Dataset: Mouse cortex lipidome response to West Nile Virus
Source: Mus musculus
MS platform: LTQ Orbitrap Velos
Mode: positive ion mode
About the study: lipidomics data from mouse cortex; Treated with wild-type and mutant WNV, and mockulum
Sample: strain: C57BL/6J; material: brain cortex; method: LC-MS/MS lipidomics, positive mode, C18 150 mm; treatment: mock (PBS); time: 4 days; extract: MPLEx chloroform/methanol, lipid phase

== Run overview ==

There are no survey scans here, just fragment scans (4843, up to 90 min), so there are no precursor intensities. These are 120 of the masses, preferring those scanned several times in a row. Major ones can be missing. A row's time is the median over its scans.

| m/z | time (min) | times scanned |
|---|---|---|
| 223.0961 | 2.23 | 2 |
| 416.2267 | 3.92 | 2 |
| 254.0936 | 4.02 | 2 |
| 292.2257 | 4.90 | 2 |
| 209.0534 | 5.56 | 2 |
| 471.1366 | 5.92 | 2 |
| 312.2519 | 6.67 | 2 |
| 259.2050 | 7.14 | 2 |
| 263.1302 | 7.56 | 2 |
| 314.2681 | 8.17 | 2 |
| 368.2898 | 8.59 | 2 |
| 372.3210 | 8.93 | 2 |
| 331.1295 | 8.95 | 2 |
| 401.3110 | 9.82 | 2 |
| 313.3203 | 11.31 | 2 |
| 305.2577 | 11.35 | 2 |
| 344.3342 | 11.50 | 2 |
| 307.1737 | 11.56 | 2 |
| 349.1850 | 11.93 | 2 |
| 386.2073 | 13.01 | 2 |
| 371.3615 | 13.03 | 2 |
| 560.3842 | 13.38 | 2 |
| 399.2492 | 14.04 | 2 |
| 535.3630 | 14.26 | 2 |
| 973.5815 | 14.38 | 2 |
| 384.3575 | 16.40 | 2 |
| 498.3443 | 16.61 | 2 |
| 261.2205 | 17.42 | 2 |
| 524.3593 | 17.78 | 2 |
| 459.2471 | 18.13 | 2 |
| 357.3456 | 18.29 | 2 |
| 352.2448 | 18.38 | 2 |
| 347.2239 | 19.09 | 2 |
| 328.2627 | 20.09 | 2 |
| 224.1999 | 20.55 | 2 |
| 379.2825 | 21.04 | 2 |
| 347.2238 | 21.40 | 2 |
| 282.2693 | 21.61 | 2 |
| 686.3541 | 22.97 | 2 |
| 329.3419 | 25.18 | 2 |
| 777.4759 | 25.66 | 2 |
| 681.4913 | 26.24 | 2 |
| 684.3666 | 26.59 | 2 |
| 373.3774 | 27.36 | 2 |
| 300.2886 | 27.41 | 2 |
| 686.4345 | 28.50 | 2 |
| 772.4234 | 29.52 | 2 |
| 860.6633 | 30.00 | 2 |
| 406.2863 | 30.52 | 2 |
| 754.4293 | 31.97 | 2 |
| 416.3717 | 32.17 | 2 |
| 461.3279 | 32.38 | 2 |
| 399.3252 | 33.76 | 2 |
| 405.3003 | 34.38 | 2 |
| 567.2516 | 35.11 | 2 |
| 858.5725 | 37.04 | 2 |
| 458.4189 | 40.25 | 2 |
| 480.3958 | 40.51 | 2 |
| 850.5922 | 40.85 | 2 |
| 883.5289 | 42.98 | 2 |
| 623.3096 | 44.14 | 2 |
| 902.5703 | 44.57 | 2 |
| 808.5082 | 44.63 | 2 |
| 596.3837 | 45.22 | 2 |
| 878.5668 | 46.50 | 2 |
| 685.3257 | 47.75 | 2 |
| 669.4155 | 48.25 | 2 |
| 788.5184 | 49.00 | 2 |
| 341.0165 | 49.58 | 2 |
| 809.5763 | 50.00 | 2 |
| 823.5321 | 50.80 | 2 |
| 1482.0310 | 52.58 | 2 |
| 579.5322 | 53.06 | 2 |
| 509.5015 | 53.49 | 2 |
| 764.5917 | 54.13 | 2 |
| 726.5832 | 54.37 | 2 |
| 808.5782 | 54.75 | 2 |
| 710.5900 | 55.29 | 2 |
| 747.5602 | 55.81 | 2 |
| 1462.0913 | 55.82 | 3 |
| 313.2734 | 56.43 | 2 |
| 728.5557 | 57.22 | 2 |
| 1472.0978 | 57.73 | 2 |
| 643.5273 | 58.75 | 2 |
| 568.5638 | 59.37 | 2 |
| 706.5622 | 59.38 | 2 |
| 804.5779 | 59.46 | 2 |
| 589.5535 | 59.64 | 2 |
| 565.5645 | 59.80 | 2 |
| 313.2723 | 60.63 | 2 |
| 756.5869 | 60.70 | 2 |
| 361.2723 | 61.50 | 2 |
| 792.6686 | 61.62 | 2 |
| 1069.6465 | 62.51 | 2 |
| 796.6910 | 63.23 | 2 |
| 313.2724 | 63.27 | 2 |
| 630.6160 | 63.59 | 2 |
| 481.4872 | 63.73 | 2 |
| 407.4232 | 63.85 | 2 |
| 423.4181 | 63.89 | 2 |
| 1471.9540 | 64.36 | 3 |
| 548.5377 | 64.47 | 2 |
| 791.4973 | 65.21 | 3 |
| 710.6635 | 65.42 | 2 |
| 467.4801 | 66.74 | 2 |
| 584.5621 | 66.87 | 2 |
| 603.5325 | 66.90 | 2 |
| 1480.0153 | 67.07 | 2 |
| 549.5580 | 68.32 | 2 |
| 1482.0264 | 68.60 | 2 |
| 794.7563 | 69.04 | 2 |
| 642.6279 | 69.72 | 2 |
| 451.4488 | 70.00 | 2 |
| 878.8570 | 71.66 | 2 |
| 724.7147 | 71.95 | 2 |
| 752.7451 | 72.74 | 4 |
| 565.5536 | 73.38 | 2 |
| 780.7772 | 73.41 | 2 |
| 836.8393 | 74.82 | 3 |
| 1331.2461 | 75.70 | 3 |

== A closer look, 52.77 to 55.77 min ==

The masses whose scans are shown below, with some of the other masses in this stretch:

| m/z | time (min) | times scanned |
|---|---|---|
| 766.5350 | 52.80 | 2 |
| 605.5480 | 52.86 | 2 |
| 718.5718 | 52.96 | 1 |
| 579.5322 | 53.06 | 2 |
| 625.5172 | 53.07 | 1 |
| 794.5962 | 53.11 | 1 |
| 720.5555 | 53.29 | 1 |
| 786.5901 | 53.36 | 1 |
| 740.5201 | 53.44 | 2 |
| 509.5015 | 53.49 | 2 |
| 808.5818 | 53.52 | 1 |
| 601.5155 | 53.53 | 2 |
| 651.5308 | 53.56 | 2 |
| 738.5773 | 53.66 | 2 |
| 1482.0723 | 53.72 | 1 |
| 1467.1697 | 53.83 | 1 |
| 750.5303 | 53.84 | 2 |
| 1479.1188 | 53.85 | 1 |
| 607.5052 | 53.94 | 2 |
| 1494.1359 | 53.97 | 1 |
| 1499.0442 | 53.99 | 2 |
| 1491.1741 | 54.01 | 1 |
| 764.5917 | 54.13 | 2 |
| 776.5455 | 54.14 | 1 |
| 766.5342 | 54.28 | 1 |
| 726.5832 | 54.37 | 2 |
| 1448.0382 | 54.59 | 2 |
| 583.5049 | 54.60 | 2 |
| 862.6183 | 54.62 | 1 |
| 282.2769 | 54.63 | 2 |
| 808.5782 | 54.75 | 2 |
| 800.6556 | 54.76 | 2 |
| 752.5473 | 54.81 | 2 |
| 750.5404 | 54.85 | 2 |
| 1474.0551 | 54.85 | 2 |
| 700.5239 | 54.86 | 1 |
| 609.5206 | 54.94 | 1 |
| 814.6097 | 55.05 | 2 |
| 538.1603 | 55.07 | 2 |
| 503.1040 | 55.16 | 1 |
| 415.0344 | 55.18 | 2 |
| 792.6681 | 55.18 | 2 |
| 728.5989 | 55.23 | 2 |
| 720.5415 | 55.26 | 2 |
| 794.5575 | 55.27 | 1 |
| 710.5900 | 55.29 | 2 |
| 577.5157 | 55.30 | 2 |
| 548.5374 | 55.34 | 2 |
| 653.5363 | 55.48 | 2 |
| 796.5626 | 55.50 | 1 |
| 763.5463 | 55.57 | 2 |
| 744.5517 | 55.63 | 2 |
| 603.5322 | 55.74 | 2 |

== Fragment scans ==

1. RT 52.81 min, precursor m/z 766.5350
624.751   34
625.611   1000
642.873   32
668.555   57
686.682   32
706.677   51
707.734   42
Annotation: Composition C43H77NO8P+; not identified further. This scan alone may not settle the call. Some main peaks are unassigned, so the spectrum may be mixed.

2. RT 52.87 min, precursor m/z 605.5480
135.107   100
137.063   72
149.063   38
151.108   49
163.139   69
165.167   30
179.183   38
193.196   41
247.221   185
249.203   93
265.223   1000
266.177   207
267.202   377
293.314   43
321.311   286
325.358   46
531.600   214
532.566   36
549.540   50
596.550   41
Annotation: Composition C39H73O4+; not identified further. This scan alone may not settle the call.

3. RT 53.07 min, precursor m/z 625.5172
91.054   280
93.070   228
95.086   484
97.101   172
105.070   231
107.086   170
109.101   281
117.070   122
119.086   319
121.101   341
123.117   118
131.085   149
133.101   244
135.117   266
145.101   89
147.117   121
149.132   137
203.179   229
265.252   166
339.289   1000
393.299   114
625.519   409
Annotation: C41H69O4+; most likely C41H70O5 as [M+H-H2O]+. No structure assigned. Estimated probability 0.98. Likely class: Glycerolipids.
Peak formulas, by exact mass:
91.054 = C7H7+
93.070 = C7H9+
95.086 = C7H11+
97.101 = C7H13+
105.070 = C8H9+
107.086 = C8H11+
109.101 = C8H13+
117.070 = C9H9+
119.086 = C9H11+
121.101 = C9H13+
123.117 = C9H15+
131.085 = C10H11+
133.101 = C10H13+
135.117 = C10H15+
145.101 = C11H13+
147.117 = C11H15+
149.132 = C11H17+
203.179 = C15H23+
265.252 = C18H33O+
339.289 = C21H39O3+
393.299 = C24H41O4+
625.519 = precursor

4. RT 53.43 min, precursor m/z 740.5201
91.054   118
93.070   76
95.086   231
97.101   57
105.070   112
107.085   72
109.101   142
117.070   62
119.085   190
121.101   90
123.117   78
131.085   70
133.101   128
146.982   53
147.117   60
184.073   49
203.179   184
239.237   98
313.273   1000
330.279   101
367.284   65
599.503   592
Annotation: [M+H]+ of PE 36:4, C41H74NO8P. Estimated probability 0.99.
Peak formulas, by exact mass:
91.054 = C7H7+
93.070 = C7H9+
95.086 = C7H11+
97.101 = C7H13+
105.070 = C8H9+
107.085 = C8H11+
109.101 = C8H13+
117.070 = C9H9+
119.085 = C9H11+
121.101 = C9H13+
123.117 = C9H15+
131.085 = C10H11+
133.101 = C10H13+
147.117 = C11H15+
184.073 = C5H15NO4P+
203.179 = C15H23+
239.237 = C16H31O+
313.273 = C19H37O3+
330.279 = C22H36NO+
367.284 = C22H39O4+
599.503 = C39H67O4+

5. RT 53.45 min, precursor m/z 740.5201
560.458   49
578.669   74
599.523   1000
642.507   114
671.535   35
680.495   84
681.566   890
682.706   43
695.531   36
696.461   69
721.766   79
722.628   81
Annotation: Tentative composition C41H75NO8P+.

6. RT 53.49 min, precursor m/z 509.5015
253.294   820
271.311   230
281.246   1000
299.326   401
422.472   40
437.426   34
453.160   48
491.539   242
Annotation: Composition C32H65N2O2+; not identified further. This scan alone may not settle the call.

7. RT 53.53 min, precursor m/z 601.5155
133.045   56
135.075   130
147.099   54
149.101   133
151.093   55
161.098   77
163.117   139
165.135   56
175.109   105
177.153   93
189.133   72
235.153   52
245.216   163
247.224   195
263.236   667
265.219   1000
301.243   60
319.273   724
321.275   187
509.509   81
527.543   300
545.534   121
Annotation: Tentative composition C39H69O4+. Some main peaks are unassigned, so the spectrum may be mixed.

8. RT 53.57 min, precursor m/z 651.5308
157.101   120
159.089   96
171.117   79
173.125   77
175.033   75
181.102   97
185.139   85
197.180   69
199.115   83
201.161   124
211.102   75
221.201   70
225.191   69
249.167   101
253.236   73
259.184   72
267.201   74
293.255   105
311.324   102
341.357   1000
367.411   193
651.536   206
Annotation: Composition C43H71O4+; not identified further. This scan alone may not settle the call. Some main peaks are unassigned, so the spectrum may be mixed.

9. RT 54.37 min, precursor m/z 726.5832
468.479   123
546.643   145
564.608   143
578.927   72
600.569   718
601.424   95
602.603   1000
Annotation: Composition C42H80NO8+; not identified further. This scan alone may not settle the call.

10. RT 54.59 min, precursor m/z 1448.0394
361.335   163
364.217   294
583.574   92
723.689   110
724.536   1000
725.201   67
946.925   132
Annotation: Tentative composition C82H149N2O14P2+. This ion alone may not settle the call. Some main peaks are unassigned, so the spectrum may be mixed.

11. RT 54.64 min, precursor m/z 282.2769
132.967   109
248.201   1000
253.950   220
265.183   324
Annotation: Tentative composition C18H36NO+. This scan alone may not settle the call. Some main peaks are unassigned, so the spectrum may be mixed.

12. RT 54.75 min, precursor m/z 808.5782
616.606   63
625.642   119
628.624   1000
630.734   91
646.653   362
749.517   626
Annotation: Tentative composition C44H84NNaO8P+. This scan alone may not settle the call.

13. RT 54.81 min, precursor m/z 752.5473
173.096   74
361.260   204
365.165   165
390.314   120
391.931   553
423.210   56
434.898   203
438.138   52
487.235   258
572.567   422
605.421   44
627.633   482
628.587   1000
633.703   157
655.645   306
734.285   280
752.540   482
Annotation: Composition C43H77NO7P+; not identified further. The selected precursor is its M+2 isotope peak.

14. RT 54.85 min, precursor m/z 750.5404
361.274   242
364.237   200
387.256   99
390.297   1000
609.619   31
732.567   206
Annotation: Tentative composition C43H77NO7P+.

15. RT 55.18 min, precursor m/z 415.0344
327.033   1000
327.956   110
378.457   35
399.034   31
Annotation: Reads as inorganic or metal-containing ion. This scan alone may not settle the call. Estimated probability 0.78.

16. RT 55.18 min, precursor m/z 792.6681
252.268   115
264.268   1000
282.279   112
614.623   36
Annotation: Tentatively the lipid HexCer 42:2;O2 (C48H91NO8, [M+H-H2O]+). Estimated probability 0.55.
Peak formulas, by exact mass:
252.268 = C17H34N+
264.268 = C18H34N+
282.279 = C18H36NO+

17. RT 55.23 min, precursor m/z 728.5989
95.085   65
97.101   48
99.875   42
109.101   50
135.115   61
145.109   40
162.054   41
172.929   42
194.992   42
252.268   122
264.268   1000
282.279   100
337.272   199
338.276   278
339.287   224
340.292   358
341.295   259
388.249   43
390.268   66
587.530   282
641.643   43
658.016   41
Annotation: Level 3: HexCer 18:1;O2/18:0 | C42H81NO8 | [M+H]+.
Peak formulas, by exact mass:
95.085 = C7H11+
97.101 = C7H13+
109.101 = C8H13+
252.268 = C17H34N+
264.268 = C18H34N+
282.279 = C18H36NO+
337.272 = C21H37O3+
339.287 = C21H39O3+
388.249 = C23H34NO4+

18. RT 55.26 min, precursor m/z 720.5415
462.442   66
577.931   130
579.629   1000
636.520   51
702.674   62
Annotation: Composition C39H77NO8P+; not identified further. The selected precursor is its M+2 isotope peak.

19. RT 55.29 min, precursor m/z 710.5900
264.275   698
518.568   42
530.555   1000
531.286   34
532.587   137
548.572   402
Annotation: Composition C42H80NO7+; not identified further. This scan alone may not settle the call.

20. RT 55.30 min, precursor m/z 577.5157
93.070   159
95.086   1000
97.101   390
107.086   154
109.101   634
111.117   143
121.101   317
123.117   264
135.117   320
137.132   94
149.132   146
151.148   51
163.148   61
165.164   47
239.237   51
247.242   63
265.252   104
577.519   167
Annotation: Composition C37H69O4+; not identified further. Estimated probability 1.00. Likely class: Glycerolipids.
Peak formulas, by exact mass:
93.070 = C7H9+
95.086 = C7H11+
97.101 = C7H13+
107.086 = C8H11+
109.101 = C8H13+
111.117 = C8H15+
121.101 = C9H13+
123.117 = C9H15+
135.117 = C10H15+
137.132 = C10H17+
149.132 = C11H17+
151.148 = C11H19+
163.148 = C12H19+
165.164 = C12H21+
239.237 = C16H31O+
247.242 = C18H31+
265.252 = C18H33O+
577.519 = precursor

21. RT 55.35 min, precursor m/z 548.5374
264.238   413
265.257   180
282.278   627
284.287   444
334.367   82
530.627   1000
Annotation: Composition C36H70NO2+; not identified further. This scan alone may not settle the call. Some main peaks are unassigned, so the spectrum may be mixed.

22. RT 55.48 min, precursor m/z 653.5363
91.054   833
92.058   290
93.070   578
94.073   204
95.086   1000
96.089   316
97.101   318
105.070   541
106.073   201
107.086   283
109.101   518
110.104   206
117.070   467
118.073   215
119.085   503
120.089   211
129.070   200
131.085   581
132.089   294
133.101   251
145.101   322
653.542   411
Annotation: By mass alone: 145.101 C11H13+, 133.101 C10H13+, 131.085 C10H11+, 129.070 C10H9+, 119.085 C9H11+, 117.070 C9H9+, 109.101 C8H13+, 107.086 C8H11+, 105.070 C8H9+, 97.101 C7H13+, 95.086 C7H11+, 93.070 C7H9+, 91.054 C7H7+. Possible markers: 91.054 (benzyl or tropylium). No confident formula. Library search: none.

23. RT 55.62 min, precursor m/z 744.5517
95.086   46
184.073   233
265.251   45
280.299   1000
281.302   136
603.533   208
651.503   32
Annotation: Composition C41H79NO8P+; not identified further. Estimated probability 0.98. Likely class: Glycerophospholipids.
Peak formulas, by exact mass:
95.086 = C7H11+
184.073 = C5H15NO4P+
265.251 = C18H33O+
280.299 = C19H38N+
603.533 = C39H71O4+

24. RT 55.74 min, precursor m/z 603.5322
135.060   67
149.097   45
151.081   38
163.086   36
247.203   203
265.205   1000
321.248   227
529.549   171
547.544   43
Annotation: Tentative composition C39H71O4+. Some main peaks are unassigned, so the spectrum may be mixed.

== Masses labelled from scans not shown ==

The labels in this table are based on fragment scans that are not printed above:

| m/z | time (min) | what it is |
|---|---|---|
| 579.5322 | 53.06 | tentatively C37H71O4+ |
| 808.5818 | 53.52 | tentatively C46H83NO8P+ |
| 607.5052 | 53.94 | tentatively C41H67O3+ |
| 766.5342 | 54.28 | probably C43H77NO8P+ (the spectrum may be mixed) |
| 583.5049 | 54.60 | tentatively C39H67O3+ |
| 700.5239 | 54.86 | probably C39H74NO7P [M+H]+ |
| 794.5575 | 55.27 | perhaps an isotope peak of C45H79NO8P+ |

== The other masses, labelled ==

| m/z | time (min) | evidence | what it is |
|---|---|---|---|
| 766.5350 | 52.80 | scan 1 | probably C43H77NO8P+ (the spectrum may be mixed) |
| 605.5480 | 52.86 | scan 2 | probably C39H73O4+ |
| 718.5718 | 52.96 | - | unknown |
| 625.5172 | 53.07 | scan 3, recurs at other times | probably C41H70O5 [M+H-H2O]+ (perhaps background, or a peak's tail) |
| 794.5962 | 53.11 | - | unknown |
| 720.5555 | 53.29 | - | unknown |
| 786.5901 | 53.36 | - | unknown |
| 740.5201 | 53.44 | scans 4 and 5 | PE 36:4, C41H74NO8P [M+H]+ |
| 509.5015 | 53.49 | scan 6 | probably C32H65N2O2+ |
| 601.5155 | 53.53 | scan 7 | tentatively C39H69O4+ (the spectrum may be mixed) |
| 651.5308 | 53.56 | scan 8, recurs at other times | probably C43H71O4+ (the spectrum may be mixed) (perhaps background, or a peak's tail) |
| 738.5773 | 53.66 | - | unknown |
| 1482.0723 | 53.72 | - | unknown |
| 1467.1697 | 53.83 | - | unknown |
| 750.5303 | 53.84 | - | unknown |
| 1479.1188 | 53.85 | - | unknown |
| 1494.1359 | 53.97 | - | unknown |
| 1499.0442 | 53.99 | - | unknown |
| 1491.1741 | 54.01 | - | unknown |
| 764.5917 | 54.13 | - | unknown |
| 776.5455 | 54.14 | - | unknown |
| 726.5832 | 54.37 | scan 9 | probably C42H80NO8+ |
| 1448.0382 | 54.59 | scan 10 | tentatively C82H149N2O14P2+ (the spectrum may be mixed) |
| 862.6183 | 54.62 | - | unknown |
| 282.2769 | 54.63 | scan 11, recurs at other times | tentatively C18H36NO+ (the spectrum may be mixed) (perhaps background, or a peak's tail) |
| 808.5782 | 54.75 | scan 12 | tentatively C44H84NNaO8P+ |
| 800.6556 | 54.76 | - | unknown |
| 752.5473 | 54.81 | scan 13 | perhaps an isotope peak of C43H77NO7P+ |
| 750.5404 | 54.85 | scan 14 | tentatively C43H77NO7P+ |
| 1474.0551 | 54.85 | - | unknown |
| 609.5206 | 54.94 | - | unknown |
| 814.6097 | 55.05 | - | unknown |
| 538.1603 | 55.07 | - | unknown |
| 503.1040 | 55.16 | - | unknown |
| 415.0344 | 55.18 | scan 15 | probably an inorganic or metal-containing ion |
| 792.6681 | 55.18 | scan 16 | tentatively HexCer 42:2;O2, C48H91NO8 [M+H-H2O]+ |
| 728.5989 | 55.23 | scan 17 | HexCer 18:1;O2/18:0, C42H81NO8 [M+H]+ |
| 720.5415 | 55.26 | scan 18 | perhaps an isotope peak of C39H77NO8P+ |
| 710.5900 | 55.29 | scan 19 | probably C42H80NO7+ |
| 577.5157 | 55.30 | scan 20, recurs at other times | C37H69O4+ (perhaps background, or a peak's tail) |
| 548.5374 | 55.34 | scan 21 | probably C36H70NO2+ (the spectrum may be mixed) |
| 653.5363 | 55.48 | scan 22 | unknown |
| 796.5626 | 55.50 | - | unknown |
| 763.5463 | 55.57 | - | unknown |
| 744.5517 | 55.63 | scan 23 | C41H79NO8P+ |
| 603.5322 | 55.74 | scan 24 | tentatively C39H71O4+ (the spectrum may be mixed) |